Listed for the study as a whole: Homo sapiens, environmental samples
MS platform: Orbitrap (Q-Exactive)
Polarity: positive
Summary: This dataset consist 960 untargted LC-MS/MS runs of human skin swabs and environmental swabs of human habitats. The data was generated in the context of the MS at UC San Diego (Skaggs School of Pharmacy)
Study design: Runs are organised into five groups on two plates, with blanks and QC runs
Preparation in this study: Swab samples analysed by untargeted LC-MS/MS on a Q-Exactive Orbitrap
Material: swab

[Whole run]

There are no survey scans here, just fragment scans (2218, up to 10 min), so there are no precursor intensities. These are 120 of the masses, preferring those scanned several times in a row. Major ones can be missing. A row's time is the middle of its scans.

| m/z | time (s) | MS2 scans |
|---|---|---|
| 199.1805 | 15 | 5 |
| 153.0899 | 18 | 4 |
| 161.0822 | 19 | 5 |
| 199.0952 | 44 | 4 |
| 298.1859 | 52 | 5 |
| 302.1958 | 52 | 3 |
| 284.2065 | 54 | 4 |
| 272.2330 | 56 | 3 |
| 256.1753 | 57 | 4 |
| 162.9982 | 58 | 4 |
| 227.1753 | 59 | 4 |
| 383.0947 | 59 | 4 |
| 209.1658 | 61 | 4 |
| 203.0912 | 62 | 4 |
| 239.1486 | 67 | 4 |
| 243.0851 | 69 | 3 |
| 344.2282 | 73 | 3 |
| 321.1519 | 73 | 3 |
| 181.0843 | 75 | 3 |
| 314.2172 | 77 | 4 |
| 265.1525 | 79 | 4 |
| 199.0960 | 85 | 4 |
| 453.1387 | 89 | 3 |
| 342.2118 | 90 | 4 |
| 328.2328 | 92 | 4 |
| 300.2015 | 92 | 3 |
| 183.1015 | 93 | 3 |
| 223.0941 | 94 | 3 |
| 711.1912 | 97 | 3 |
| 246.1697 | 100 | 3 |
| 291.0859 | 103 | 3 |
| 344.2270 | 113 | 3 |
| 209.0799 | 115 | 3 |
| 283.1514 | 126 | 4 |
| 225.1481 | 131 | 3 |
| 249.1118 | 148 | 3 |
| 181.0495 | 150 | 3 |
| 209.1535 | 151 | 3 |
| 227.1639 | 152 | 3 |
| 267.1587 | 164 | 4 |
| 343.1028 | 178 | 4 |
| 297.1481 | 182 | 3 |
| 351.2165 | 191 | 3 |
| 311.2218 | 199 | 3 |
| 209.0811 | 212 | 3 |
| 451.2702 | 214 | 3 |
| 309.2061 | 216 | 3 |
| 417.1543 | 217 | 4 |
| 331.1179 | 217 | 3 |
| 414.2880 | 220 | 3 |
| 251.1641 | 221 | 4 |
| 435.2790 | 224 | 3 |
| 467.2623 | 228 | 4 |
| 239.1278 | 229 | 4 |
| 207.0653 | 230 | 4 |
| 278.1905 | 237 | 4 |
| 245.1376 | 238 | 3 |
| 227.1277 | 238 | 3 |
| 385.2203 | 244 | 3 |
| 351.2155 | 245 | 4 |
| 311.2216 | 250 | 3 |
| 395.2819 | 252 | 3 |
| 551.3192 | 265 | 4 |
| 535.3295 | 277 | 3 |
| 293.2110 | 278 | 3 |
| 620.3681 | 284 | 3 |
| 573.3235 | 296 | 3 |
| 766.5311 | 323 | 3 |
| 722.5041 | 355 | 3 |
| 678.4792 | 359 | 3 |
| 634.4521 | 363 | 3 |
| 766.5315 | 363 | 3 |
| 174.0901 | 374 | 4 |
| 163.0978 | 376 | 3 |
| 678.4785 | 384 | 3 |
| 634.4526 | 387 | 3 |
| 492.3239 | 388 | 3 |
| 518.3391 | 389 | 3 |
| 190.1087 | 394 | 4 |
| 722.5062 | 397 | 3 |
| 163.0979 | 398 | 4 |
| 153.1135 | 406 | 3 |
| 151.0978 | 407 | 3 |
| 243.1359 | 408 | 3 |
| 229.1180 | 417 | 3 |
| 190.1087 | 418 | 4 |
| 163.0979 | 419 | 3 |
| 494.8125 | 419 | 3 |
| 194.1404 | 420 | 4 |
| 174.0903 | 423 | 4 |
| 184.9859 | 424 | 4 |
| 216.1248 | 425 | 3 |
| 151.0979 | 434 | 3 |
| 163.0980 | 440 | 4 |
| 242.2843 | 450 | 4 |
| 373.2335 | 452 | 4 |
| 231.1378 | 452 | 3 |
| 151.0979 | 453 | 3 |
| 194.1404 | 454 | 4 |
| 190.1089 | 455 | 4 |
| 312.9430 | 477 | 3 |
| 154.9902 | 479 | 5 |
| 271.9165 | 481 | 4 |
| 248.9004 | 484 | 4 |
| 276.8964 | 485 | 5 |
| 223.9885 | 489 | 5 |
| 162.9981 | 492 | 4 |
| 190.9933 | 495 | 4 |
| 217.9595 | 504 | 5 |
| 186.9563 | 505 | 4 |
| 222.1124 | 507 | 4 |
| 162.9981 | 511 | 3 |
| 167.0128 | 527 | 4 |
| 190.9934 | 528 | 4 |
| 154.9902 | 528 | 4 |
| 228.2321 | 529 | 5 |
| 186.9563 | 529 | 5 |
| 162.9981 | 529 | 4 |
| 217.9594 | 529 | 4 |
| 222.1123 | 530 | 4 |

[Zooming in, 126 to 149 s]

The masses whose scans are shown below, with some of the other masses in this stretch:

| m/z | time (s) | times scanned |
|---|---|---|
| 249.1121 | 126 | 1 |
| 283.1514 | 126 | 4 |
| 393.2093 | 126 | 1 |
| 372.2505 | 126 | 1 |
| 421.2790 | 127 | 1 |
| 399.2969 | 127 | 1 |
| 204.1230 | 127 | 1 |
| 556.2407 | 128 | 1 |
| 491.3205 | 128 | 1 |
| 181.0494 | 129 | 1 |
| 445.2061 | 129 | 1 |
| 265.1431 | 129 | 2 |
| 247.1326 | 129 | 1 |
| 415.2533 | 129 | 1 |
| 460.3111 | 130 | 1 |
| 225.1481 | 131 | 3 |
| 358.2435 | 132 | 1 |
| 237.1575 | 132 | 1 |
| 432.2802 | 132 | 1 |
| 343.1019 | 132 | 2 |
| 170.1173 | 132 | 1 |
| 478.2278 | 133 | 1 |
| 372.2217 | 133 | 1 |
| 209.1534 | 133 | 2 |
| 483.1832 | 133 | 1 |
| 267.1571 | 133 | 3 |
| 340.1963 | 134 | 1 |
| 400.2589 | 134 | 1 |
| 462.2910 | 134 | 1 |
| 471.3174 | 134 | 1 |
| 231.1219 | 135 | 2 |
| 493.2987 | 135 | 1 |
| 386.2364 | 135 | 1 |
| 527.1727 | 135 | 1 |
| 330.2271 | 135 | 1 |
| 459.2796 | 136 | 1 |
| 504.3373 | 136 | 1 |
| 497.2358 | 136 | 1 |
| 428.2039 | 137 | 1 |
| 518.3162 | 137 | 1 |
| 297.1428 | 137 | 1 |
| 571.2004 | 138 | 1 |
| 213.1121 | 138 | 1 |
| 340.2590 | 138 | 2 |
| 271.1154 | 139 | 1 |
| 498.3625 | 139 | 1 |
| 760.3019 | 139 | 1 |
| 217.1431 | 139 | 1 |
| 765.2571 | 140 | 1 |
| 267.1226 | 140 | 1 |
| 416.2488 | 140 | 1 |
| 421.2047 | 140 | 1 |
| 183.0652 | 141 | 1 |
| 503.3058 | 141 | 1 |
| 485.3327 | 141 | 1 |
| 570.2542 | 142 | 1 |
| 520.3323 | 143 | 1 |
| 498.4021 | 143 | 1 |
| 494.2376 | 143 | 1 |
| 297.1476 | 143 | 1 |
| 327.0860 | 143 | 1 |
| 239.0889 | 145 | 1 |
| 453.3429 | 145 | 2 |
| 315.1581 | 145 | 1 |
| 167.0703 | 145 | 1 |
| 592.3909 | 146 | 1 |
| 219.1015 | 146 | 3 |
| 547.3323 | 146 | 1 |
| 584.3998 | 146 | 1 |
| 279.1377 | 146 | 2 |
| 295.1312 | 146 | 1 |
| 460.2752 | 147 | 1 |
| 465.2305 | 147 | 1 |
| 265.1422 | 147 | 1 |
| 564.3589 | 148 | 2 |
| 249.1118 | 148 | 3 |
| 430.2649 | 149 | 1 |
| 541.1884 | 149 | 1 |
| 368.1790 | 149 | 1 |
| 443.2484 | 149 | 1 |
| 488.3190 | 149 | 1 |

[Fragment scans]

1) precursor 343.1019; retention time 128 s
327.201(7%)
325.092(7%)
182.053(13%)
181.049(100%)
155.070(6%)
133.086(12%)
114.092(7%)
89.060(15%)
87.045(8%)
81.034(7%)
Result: [M+H-H2O]+ of C15H20O10; a weak lead is COc1cc(C(=O)OCC2OC(O)C(O)C(O)C2O)cc(OC)c1O or something close to it.
Structure candidates for C15H20O10 [M+H-H2O]+, most likely first:
COc1cc(C(=O)OCC2OC(O)C(O)C(O)C2O)cc(OC)c1O (38%)
Benzoic acid + 1O, 2MeO, O-Hex, COc1cc(C(=O)OC2OC(CO)C(O)C(O)C2O)cc(OC)c1O (9%)
none of these (53%)
Peaks:
81.034 C5H5O+
87.045 C4H7O2+
89.060 C4H9O2+
155.070 C8H11O3+
181.049 C9H9O4+
325.092 C15H17O8+ loss of H2O

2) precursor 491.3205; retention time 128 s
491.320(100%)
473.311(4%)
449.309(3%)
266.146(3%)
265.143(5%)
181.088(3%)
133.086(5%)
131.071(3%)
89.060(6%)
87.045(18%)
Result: Likely formula C24H44N4O5 ([M+Na]+, ion C24H44N4NaO5+). Another ion of the same compound would help confirm this.
Peaks:
87.045 C4H7O2+
131.071 C6H11O3+
181.088 C13H11N+•
449.309 C22H42N4NaO4+ loss of C2H2O
473.311 C24H42N4NaO4+ loss of H2O
491.320 precursor

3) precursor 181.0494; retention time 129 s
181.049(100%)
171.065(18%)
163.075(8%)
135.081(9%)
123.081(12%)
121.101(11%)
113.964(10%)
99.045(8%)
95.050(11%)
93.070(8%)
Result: Ion formula C9H9O4+; adduct and structure open.

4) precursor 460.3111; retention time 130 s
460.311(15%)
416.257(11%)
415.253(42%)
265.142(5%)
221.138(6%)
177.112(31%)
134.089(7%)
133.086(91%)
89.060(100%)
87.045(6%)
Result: [M+NH4]+ of C20H42O10; best candidate, uncertain: PEG-10EO, CCOCCOCCOCCOCCOCCOCCOCCOCCOCCO. Likely class: Organooxygen compounds.
Structure candidates for C20H42O10 [M+NH4]+, most likely first:
PEG-10EO, CCOCCOCCOCCOCCOCCOCCOCCOCCOCCO (55%)
none of these (45%)
Peaks:
87.045 C4H7O2+
89.060 C4H9O2+
177.112 C8H17O4+
221.138 C10H21O5+
415.253 C18H39O10+ loss of C2H7N
460.311 precursor

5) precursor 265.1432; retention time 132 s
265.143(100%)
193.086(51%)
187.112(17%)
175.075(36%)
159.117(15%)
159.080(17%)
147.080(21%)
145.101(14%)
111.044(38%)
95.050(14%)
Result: Ion formula C15H21O4+; adduct and structure open.
Peaks:
95.050 C6H7O+
111.044 C6H7O2+
145.101 C11H13+
147.080 C10H11O+
159.080 C11H11O+
159.117 C12H15+
175.075 C11H11O2+ loss of C4H10O2
187.112 C13H15O+ loss of C2H6O3
193.086 C11H13O3+ loss of C4H8O
265.143 precursor

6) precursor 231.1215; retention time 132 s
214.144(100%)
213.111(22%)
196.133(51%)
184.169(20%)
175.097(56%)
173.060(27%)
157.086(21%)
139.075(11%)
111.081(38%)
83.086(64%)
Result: Ion formula C11H19O5+; adduct and structure open. This scan alone may not settle the call.
Structure candidates for C11H18O5 [M+H]+, most likely first:
8-(oxiran-2-ylmethoxy)-8-oxooctanoic acid, O=C(O)CCCCCCC(=O)OCC1CO1 (22%)
O=C1CCCCCCC(=O)OC(CO)CO1 (in silico) (3%)
none of these (75%)
Peaks:
83.086 C6H11+
111.081 C7H11O+
139.075 C8H11O2+ loss of C3H8O3
157.086 C8H13O3+ loss of C3H6O2
175.097 C8H15O4+ loss of C3H4O
213.111 C11H17O4+ loss of H2O

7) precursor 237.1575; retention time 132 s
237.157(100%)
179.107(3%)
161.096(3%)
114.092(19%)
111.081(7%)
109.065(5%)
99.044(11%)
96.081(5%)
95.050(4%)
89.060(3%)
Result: Likely formula C11H22N2O2 ([M+Na]+, ion C11H22N2NaO2+). Another ion of the same compound would help confirm this.
Peaks:
95.050 C6H7O+
96.081 C6H10N+
99.044 C5H7O2+
109.065 C7H9O+
111.081 C7H11O+
114.092 C6H12NO+
237.157 precursor

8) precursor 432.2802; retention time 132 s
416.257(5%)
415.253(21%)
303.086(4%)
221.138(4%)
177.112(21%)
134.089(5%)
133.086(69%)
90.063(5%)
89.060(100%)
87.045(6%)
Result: Likely Nonaethylene glycol, OCCOCCOCCOCCOCCOCCOCCOCCOCCO (C18H38O10, [M+NH4]+).
Structure candidates for C18H38O10 [M+NH4]+, most likely first:
Nonaethylene glycol, OCCOCCOCCOCCOCCOCCOCCOCCOCCO (88%)
none of these (12%)
Peaks:
87.045 C4H7O2+
89.060 C4H9O2+ (piece *CCOCCO)
177.112 C8H17O4+ (piece *CCOCCOCCOCCO)
415.253 C18H39O10+ loss of NH3

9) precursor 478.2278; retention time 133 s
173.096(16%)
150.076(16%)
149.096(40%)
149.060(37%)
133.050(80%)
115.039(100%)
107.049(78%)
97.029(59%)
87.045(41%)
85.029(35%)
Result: C21H32O11, [M+NH4]+, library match (level 2). SMILES O1CC(O)(CO)C(O)C1OCC1OC(OC(C)CCc2ccc(O)cc2)C(O)C(O)C1O No standard was run, so an isomer is possible. Belongs to Lipids and lipid-like molecules > Fatty Acyls.
Peaks:
85.029 C4H5O2+
87.045 C4H7O2+
97.029 C5H5O2+
107.049 C7H7O+
115.039 C5H7O3+
133.050 C5H9O4+
149.060 C9H9O2+
149.096 C10H13O+
150.076 C5H12NO4+
173.096 C12H13O+

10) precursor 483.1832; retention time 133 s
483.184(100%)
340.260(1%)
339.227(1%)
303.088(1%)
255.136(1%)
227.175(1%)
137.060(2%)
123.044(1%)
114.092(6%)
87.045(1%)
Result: Comes out with scan 9, and the two masses fit one molecule, C21H32O11, as [M+NH4]+ there and [M+Na]+ here. So this ion is probably C21H32NaO11+.

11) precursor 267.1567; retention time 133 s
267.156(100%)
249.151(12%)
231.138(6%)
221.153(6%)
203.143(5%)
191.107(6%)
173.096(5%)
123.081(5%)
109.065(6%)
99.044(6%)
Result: Best ion formula, uncertain: C13H24NaO4+. The call may need more than this one scan.
Peaks:
99.044 C5H7O2+
109.065 C7H9O+
123.081 C8H11O+
267.156 precursor

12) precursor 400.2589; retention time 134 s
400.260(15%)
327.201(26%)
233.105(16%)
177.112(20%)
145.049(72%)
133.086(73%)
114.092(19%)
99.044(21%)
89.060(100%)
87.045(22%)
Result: By mass alone: 114.092 C6H12NO+, 99.044 C5H7O2+, 89.060 C4H9O2+, 87.045 C4H7O2+. Often a marker: 89.060 (polyethylene glycol unit); isomers are possible.

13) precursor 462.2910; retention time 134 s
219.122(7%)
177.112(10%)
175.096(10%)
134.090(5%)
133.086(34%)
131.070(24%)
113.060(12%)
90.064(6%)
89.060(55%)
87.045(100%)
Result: Likely formula C19H40O11 ([M+NH4]+, ion C19H44NO11+). Likely class: Organooxygen compounds.
Structure candidates for C19H40O11 [M+NH4]+, most likely first:
COC(O)COCCOCCOCCOCCOCCOCCOCCOCCO (18%)
OCCOCCOCCOCCOCCOCCOCCOCCOCCOCO (5%)
none of these (77%)
Peaks:
87.045 C4H7O2+
89.060 C4H9O2+
113.060 C6H9O2+
131.070 C6H11O3+
175.096 C8H15O4+
177.112 C8H17O4+
219.122 C10H19O5+

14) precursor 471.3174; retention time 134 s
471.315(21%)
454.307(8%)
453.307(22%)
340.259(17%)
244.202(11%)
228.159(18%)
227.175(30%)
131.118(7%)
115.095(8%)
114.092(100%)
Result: Likely formula C23H42N4O6 ([M+H]+, ion C23H43N4O6+).
Structure candidates for C23H42N4O6 [M+H]+, most likely first:
NC(=O)CCCCCNC(=O)CCCCCNC(=O)CCCCCNC(=O)CCCC(=O)O (in silico) (10%)
none of these (90%)
Peaks:
114.092 C6H12NO+
131.118 C6H15N2O+
227.175 C12H23N2O2+
228.159 C12H22NO3+
244.202 C12H26N3O2+
340.259 C18H34N3O3+
453.307 C23H41N4O5+ loss of H2O
471.315 precursor

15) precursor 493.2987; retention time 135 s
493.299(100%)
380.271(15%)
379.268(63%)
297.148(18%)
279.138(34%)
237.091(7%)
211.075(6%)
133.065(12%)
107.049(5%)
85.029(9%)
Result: Comes out with scan 14, and together they fit one molecule, C23H42N4O6, as [M+H]+ there and [M+Na]+ here. That would make the ion C23H42N4NaO6+.
Peaks:
85.029 C4H5O2+
107.049 C7H7O+
133.065 C9H9O+
211.075 C14H11O2+
237.091 C16H13O2+
379.268 C18H36N4NaO3+
493.299 precursor

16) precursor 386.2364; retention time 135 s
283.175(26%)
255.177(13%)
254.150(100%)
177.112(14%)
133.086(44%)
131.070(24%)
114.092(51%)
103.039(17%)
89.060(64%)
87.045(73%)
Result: Best ion formula, uncertain: C16H36NO9+. This scan alone may not settle the call.
Peaks:
87.045 C4H7O2+
89.060 C4H9O2+
103.039 C4H7O3+
131.070 C6H11O3+
177.112 C8H17O4+
283.175 C12H27O7+

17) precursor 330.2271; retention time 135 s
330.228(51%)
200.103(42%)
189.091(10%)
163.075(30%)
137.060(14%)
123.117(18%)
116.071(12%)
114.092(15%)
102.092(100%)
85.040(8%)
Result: Likely formula C17H31NO5 ([M+H]+, ion C17H32NO5+). Likely class: Fatty Acyls. This scan alone may not settle the call.
Structure candidates for C17H31NO5 [M+H]+, most likely first:
CCOC(=O)CCC(=O)OC1CC(C)(C)N(CCO)C(C)(C)C1 (in silico) (16%)
CCOC(=O)CCC(=O)OC(C)N1C(C)(C)CC(O)CC1(C)C (3%)
none of these (81%)
Peaks:
102.092 C5H12NO+
114.092 C6H12NO+
116.071 C5H10NO2+
123.117 C9H15+
137.060 C8H9O2+
163.075 C10H11O2+
330.228 precursor

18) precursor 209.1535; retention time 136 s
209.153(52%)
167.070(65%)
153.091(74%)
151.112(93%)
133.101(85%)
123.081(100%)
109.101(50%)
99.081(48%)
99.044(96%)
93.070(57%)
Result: The ion is best explained as C13H21O2+.
Peaks:
93.070 C7H9+
99.044 C5H7O2+
99.081 C6H11O+
109.101 C8H13+
123.081 C8H11O+ loss of C5H10O
151.112 C10H15O+ loss of C3H6O
153.091 C9H13O2+ loss of C4H8
209.153 precursor

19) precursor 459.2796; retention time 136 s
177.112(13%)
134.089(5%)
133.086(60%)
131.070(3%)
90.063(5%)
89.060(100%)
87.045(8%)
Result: [M+H]+ of C20H42O11. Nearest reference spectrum decaethylene glycol, OCCOCCOCCOCCOCCOCCOCCOCCOCCOCCO; the fit is partial, so an isomer is as likely. (Organooxygen compounds).
Peaks:
87.045 C4H7O2+
89.060 C4H9O2+
131.070 C6H11O3+
177.112 C8H17O4+

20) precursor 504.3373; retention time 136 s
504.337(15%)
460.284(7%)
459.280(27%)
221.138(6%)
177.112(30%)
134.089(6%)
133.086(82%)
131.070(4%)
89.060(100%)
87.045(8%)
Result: [M+NH4]+ of C22H46O11; best candidate, uncertain: CCOCCOCCOCCOCCOCCOCCOCCOCCOCCOCCO. Likely class: Organooxygen compounds.
Structure candidates for C22H46O11 [M+NH4]+, most likely first:
CCOCCOCCOCCOCCOCCOCCOCCOCCOCCOCCO (64%)
OCCOCCOCCOCCOCCCCOCCOCCOCCOCCOCCO (3%)
none of these (33%)
Peaks:
87.045 C4H7O2+
89.060 C4H9O2+
131.070 C6H11O3+
177.112 C8H17O4+
221.138 C10H21O5+
459.280 C20H43O11+ loss of C2H7N
504.337 precursor

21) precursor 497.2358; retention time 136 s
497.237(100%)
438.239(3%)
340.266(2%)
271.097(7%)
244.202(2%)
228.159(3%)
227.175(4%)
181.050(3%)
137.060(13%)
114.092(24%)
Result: Elutes with scan 19, and the two masses fit one molecule, C20H42O11, as [M+H]+ there and [M+K]+ here. So this ion is probably C20H42KO11+.

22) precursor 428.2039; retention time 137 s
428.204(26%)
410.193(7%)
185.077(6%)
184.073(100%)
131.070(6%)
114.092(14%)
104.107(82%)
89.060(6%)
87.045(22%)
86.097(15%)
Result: Likely the lipid LPC 9:1;O2 (C17H34NO9P, [M+H]+).
Peaks:
86.097 C5H12N+
87.045 C4H7O2+
89.060 C4H9O2+
104.107 C5H14NO+
114.092 C6H12NO+
131.070 C6H11O3+
184.073 C5H15NO4P+
410.193 C17H33NO8P+ loss of H2O
428.204 precursor

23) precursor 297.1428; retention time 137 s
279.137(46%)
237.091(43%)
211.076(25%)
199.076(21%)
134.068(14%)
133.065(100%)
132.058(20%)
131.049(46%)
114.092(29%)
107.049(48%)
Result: By mass alone: 114.092 C6H12NO+.

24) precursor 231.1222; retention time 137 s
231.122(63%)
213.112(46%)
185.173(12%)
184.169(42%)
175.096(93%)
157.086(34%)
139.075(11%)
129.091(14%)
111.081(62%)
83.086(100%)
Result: Likely formula C11H18O5 ([M+H]+, ion C11H19O5+).
Structure candidates for C11H18O5 [M+H]+, most likely first:
8-(oxiran-2-ylmethoxy)-8-oxooctanoic acid, O=C(O)CCCCCCC(=O)OCC1CO1 (23%)
none of these (77%)
Peaks:
83.086 C6H11+
111.081 C7H11O+
129.091 C7H13O2+
139.075 C8H11O2+ loss of C3H8O3
157.086 C8H13O3+ loss of C3H6O2
175.096 C8H15O4+ loss of C3H4O
213.112 C11H17O4+ loss of H2O
231.122 precursor

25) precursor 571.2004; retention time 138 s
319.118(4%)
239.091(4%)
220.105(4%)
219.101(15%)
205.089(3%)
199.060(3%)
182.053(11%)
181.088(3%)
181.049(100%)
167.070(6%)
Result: Likely formula C26H34O14 ([M+H]+, ion C26H35O14+).
Peaks:
167.070 C9H11O3+
181.049 C9H9O4+
219.101 C13H15O3+

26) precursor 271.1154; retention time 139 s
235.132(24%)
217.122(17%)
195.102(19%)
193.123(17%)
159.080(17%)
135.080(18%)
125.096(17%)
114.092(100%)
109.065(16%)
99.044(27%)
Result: By mass alone: 125.096 C8H13O+, 114.092 C6H12NO+, 109.065 C7H9O+, 99.044 C5H7O2+.

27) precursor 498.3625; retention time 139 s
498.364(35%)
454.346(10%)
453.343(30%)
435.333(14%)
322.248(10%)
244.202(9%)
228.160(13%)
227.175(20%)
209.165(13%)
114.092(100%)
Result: Best ion formula, uncertain: C25H48N5O5+.
Peaks:
114.092 C6H12NO+
209.165 C12H21N2O+
227.175 C12H23N2O2+
228.160 C12H22NO3+
244.202 C12H26N3O2+
322.248 C18H32N3O2+
435.333 C24H43N4O3+ loss of CH5NO2
453.343 C24H45N4O4+ loss of CH3NO
498.364 precursor

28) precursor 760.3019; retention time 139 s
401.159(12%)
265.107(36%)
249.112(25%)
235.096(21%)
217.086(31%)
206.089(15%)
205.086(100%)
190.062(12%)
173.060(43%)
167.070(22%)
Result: [M+NH4]+, C34H46O18, COc1cc(C2OCC3C(c4cc(OC)c(OC5OC(CO)C(O)C(O)C5O)c(OC)c4)OCC23)cc(OC)c1OC1OC(CO)C(O)C(O)C1O, Eleutheroside E [level 2] A positional isomer or stereoisomer could give the same spectrum.
Peaks:
167.070 C9H11O3+
173.060 C11H9O2+
190.062 C11H10O3+•
205.086 C12H13O3+
217.086 C13H13O3+
235.096 C13H15O4+
265.107 C14H17O5+
401.159 C22H25O7+

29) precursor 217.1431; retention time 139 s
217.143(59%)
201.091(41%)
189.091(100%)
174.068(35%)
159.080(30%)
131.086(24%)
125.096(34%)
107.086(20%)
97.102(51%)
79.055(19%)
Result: Likely formula C11H20O4 ([M+H]+, ion C11H21O4+). Some main peaks are unassigned, so the spectrum may be mixed.

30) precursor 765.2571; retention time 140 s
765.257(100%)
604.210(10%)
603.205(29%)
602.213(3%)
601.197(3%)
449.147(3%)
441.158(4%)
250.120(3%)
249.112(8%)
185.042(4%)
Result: Comes out with scan 28, and together they fit one molecule, C34H46O18, as [M+NH4]+ there and [M+Na]+ here. Likely Eleutheroside E, COc1cc(C2OCC3C(c4cc(OC)c(OC5OC(CO)C(O)C(O)C5O)c(OC)c4)OCC23)cc(OC)c1OC1OC(CO)C(O)C(O)C1O or a close isomer (C34H46O18, [M+Na]+). Likely class: Lignan glycosides.
Peaks:
185.042 C6H10NaO5+
249.112 C14H17O4+
250.120 C14H18O4+•
441.158 C15H30NaO13+
603.205 C28H36NaO13+
765.257 precursor

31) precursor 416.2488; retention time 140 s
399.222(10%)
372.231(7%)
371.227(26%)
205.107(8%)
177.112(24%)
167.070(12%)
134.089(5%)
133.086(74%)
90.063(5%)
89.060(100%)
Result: Likely formula C17H34O10 ([M+NH4]+, ion C17H38NO10+).
Structure candidates for C17H34O10 [M+NH4]+, most likely first:
O=C(O)CCOCCOCCOCCOCCOCCOCCOCCO (17%)
O=COCCOCCOCCOCCOCCOCCOCCOCCO (in silico) (8%)
none of these (75%)
Peaks:
89.060 C4H9O2+
167.070 C9H11O3+
177.112 C8H17O4+
205.107 C9H17O5+
371.227 C16H35O9+ loss of CH3NO
399.222 C17H35O10+ loss of NH3

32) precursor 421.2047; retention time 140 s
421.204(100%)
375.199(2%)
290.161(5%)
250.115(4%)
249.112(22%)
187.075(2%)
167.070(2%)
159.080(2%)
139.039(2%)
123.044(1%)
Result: Elutes with scan 31, and together they fit one molecule, C17H34O10, as [M+NH4]+ there and [M+Na]+ here. So this ion is probably C17H34NaO10+.
Peaks:
123.044 C7H7O2+
139.039 C7H7O3+
159.080 C11H11O+
167.070 C9H11O3+
187.075 C12H11O2+
249.112 C14H17O4+
375.199 C16H32NaO8+ loss of CH2O2
421.204 precursor

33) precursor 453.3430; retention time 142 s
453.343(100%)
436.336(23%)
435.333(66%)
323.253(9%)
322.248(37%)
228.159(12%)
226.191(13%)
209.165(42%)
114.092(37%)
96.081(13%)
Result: Ion formula C24H45N4O4+; adduct and structure open.
Peaks:
96.081 C6H10N+
114.092 C6H12NO+
209.165 C12H21N2O+
226.191 C12H24N3O+
228.159 C12H22NO3+
322.248 C18H32N3O2+
435.333 C24H43N4O3+ loss of H2O
453.343 precursor

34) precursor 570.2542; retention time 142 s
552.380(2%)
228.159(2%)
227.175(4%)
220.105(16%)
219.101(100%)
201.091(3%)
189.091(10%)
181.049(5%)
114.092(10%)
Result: [M+NH4]+ of C27H36O12; a weak lead is 5'-Methoxyisolariciresinol 3alpha-O-beta-glucopyranoside, COc1cc2c(cc1O)C(c1cc(OC)c(O)c(OC)c1)C(COC1OC(CO)C(O)C(O)C1O)C(CO)C2 or something close to it. Likely class: Lignan glycosides.
Structure candidates for C27H36O12 [M+NH4]+, most likely first:
5'-Methoxyisolariciresinol 3alpha-O-beta-glucopyranoside, COc1cc2c(cc1O)C(c1cc(OC)c(O)c(OC)c1)C(COC1OC(CO)C(O)C(O)C1O)C(CO)C2 (17%)
Lyoniside, COc1cc(C2c3c(cc(OC)c(O)c3OC)CC(CO)C2COC2OCC(O)C(O)C2O)cc(OC)c1O (13%)
none of these (70%)
Peaks:
181.049 C9H9O4+
189.091 C12H13O2+
219.101 C13H15O3+

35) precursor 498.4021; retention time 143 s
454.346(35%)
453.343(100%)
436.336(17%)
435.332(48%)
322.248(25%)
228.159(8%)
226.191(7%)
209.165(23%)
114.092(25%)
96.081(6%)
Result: By mass alone: 114.092 C6H12NO+, 96.081 C6H10N+.

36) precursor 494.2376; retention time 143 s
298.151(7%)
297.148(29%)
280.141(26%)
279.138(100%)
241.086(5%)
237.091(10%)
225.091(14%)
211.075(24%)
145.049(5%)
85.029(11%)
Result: Likely formula C25H32O9 ([M+NH4]+, ion C25H36NO9+).

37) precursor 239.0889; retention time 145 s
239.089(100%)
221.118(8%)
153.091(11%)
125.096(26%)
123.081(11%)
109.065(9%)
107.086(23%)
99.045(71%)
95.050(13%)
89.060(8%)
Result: Likely formula C10H16O5 ([M+Na]+, ion C10H16NaO5+).
Peaks:
89.060 C4H9O2+
95.050 C6H7O+
99.045 C5H7O2+
107.086 C8H11+
109.065 C7H9O+
123.081 C8H11O+
125.096 C8H13O+
153.091 C9H13O2+ loss of CH3NaO3
239.089 precursor

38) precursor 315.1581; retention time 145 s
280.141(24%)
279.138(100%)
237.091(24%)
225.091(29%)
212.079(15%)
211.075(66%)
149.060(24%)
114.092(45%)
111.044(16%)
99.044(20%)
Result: Likely formula C19H22O4 ([M+H]+, ion C19H23O4+).
Structure candidates for C19H22O4 [M+H]+, most likely first:
Oc1ccc2cc1-c1cc(ccc1O)CCC(O)CC(O)CC2 (20%)
none of these (80%)
Peaks:
99.044 C5H7O2+
111.044 C6H7O2+
149.060 C9H9O2+
211.075 C14H11O2+
225.091 C15H13O2+ loss of C4H10O2
237.091 C16H13O2+
279.138 C19H19O2+ loss of 2 H2O

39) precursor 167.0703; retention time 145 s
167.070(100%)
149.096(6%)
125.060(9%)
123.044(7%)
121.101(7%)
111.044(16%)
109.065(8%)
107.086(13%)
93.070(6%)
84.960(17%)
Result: Ion formula C9H11O3+; adduct and structure open.
Structure candidates for C9H12O4 [M+H-H2O]+, most likely first:
3,4,5-Trimethoxyphenol, COc1cc(O)cc(OC)c1OC (6%)
COc1cc(CO)cc(OC)c1O (5%)
none of these (89%)
Peaks:
93.070 C7H9+ loss of C2H2O3
109.065 C7H9O+ loss of C2H2O2
111.044 C6H7O2+ loss of C3H4O
123.044 C7H7O2+ loss of C2H4O
125.060 C7H9O2+ loss of C2H2O
167.070 precursor

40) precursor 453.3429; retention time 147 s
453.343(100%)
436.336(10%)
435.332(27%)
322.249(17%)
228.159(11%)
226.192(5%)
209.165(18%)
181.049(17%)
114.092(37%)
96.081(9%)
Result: Best ion formula, uncertain: C24H45N4O4+.
Peaks:
96.081 C6H10N+
114.092 C6H12NO+
181.049 C9H9O4+
209.165 C12H21N2O+
226.192 C12H24N3O+
228.159 C12H22NO3+
322.249 C18H32N3O2+
435.332 C24H43N4O3+ loss of H2O
453.343 precursor

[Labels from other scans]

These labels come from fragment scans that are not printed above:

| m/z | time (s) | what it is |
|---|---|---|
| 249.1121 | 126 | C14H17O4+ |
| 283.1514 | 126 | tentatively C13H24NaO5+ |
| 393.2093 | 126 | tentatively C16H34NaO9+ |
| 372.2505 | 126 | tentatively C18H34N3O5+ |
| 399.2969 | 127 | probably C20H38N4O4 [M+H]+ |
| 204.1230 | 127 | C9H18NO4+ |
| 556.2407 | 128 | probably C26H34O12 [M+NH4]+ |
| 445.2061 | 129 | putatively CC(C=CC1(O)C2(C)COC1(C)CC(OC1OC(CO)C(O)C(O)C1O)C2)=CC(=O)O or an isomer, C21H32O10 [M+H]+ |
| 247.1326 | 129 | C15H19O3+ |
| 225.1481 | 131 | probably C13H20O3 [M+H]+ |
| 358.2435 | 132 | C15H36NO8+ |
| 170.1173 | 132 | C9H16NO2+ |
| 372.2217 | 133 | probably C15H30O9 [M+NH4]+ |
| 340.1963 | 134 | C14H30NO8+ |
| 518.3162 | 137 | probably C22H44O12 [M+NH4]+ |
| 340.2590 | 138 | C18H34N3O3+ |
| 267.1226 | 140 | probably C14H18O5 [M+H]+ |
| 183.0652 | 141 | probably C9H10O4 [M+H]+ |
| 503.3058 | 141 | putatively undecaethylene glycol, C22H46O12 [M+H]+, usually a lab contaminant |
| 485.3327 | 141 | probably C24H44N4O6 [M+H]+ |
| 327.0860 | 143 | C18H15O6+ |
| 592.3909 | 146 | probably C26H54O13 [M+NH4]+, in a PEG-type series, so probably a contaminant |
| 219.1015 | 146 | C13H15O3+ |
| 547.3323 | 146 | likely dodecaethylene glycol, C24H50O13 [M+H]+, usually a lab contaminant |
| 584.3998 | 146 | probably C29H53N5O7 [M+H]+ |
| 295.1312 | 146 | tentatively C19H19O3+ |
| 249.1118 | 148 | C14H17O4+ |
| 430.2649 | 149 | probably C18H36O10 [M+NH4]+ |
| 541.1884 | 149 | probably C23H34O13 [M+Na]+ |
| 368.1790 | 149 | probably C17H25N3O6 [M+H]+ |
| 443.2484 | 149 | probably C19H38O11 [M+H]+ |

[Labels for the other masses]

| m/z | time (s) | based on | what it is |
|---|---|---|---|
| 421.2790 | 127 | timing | probably [M+Na]+ of the molecule that gives 399.2969 (C20H38N4O4) |
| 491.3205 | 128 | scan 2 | probably C24H44N4O5 [M+Na]+ |
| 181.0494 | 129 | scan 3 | probably C9H9O4+ |
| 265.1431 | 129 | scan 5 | C15H21O4+ |
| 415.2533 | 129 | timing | probably [M+H]+ of the molecule that gives 432.2802 (likely Nonaethylene glycol), usually a lab contaminant |
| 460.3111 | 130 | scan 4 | tentatively PEG-10EO, C20H42O10 [M+NH4]+, usually a lab contaminant |
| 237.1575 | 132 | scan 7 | probably C11H22N2O2 [M+Na]+ |
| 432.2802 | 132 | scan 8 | likely Nonaethylene glycol, C18H38O10 [M+NH4]+, usually a lab contaminant |
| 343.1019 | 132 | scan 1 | tentatively COc1cc(C(=O)OCC2OC(O)C(O)C(O)C2O)cc(OC)c1O or an isomer, C15H20O10 [M+H-H2O]+ |
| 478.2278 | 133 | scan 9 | putatively CC(CCc1ccc(O)cc1)OC1OC(COC2OCC(O)(CO)C2O)C(O)C(O)C1O or an isomer, C21H32O11 [M+NH4]+ |
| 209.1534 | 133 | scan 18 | C13H21O2+ |
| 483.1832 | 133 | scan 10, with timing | probably [M+Na]+ of the molecule that gives 478.2278 (C21H32O11) |
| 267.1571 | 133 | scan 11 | tentatively C13H24NaO4+ |
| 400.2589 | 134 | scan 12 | no label |
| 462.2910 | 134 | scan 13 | probably C19H40O11 [M+NH4]+ |
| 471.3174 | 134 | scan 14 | probably C23H42N4O6 [M+H]+ |
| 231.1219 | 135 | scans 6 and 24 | probably C11H18O5 [M+H]+ |
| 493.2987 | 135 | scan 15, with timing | probably [M+Na]+ of the molecule that gives 471.3174 (C23H42N4O6) |
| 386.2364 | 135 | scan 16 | tentatively C16H36NO9+ |
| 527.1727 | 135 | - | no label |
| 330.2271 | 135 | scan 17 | probably C17H31NO5 [M+H]+ |
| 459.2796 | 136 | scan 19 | tentatively decaethylene glycol or an isomer, C20H42O11 [M+H]+, usually a lab contaminant |
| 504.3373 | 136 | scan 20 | tentatively CCOCCOCCOCCOCCOCCOCCOCCOCCOCCOCCO, C22H46O11 [M+NH4]+, usually a lab contaminant |
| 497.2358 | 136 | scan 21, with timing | probably [M+K]+ of the molecule that gives 459.2796 (tentatively decaethylene glycol or an isomer), usually a lab contaminant |
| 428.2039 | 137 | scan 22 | likely LPC 9:1;O2, C17H34NO9P [M+H]+ |
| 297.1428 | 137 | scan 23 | no label |
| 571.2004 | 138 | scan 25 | probably C26H34O14 [M+H]+ |
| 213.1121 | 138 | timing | probably [M+H-H2O]+ of the molecule that gives 231.1219 (C11H18O5) |
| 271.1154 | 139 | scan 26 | no label |
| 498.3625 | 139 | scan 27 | tentatively C25H48N5O5+ |
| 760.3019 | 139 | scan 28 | putatively Eleutheroside E or an isomer, C34H46O18 [M+NH4]+ |
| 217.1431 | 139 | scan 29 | probably C11H20O4 [M+H]+ (the spectrum may be mixed) |
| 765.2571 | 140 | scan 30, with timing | probably [M+Na]+ of the molecule that gives 760.3019 (putatively Eleutheroside E or an isomer) |
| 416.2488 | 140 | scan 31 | probably C17H34O10 [M+NH4]+ |
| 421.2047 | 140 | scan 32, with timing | probably [M+Na]+ of the molecule that gives 416.2488 (C17H34O10) |
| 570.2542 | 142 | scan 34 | tentatively 5'-Methoxyisolariciresinol 3alpha-O-beta-glucopyranoside or an isomer, C27H36O12 [M+NH4]+ |
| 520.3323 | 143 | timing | probably [M+NH4]+ of the molecule that gives 503.3058 (putatively undecaethylene glycol), usually a lab contaminant |
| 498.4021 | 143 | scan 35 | no label |
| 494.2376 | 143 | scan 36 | probably C25H32O9 [M+NH4]+ |
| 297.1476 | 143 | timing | probably [M+H-H2O]+ of the molecule that gives 315.1581 (C19H22O4) |
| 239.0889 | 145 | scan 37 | probably C10H16O5 [M+Na]+ |
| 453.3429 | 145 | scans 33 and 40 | C24H45N4O4+ |
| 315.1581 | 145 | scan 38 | probably C19H22O4 [M+H]+ |
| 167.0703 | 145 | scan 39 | C9H11O3+ |
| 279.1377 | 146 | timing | probably [M+H-2H2O]+ of the molecule that gives 315.1581 (C19H22O4) |
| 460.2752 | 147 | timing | probably [M+NH4]+ of the molecule that gives 443.2484 (C19H38O11) |
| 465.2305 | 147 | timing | probably [M+Na]+ of the molecule that gives 443.2484 (C19H38O11) |
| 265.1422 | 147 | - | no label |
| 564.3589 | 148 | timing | probably [M+NH4]+ of the molecule that gives 547.3323 (likely dodecaethylene glycol), usually a lab contaminant |
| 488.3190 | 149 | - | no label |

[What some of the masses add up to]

- At 127 s, 2 masses probably come from one molecule, C20H38N4O4: 399.2969 [M+H]+ and 421.2790 [M+Na]+.
- At 132 s, 2 masses probably come from one molecule, likely Nonaethylene glycol (C18H38O10), usually a lab contaminant: 432.2802 [M+NH4]+ and 415.2533 [M+H]+.
- At 133 s, 2 masses probably come from one molecule, putatively CC(CCc1ccc(O)cc1)OC1OC(COC2OCC(O)(CO)C2O)C(O)C(O)C1O or an isomer (C21H32O11): 478.2278 [M+NH4]+ and 483.1832 [M+Na]+.
- At 134 s, 2 masses probably come from one molecule, C23H42N4O6: 471.3174 [M+H]+ and 493.2987 [M+Na]+.
- At 135 s, 2 masses probably come from one molecule, C11H18O5: 231.1219 [M+H]+ and 213.1121 [M+H-H2O]+.
- At 136 s, 2 masses probably come from one molecule, tentatively decaethylene glycol or an isomer (C20H42O11), usually a lab contaminant: 459.2796 [M+H]+ and 497.2358 [M+K]+.
- At 139 s, 2 masses probably come from one molecule, putatively Eleutheroside E or an isomer (C34H46O18): 760.3019 [M+NH4]+ and 765.2571 [M+Na]+.
- At 140 s, 2 masses probably come from one molecule, C17H34O10: 416.2488 [M+NH4]+ and 421.2047 [M+Na]+.
- At 141 s, 2 masses probably come from one molecule, putatively undecaethylene glycol (C22H46O12), usually a lab contaminant: 503.3058 [M+H]+ and 520.3323 [M+NH4]+.
- At 145 s, 3 masses probably come from one molecule, C19H22O4: 315.1581 [M+H]+, 297.1476 [M+H-H2O]+ and 279.1377 [M+H-2H2O]+.
- At 146 s, 2 masses probably come from one molecule, likely dodecaethylene glycol (C24H50O13), usually a lab contaminant: 547.3323 [M+H]+ and 564.3589 [M+NH4]+.
- At 149 s, 3 masses probably come from one molecule, C19H38O11: 443.2484 [M+H]+, 465.2305 [M+Na]+ and 460.2752 [M+NH4]+.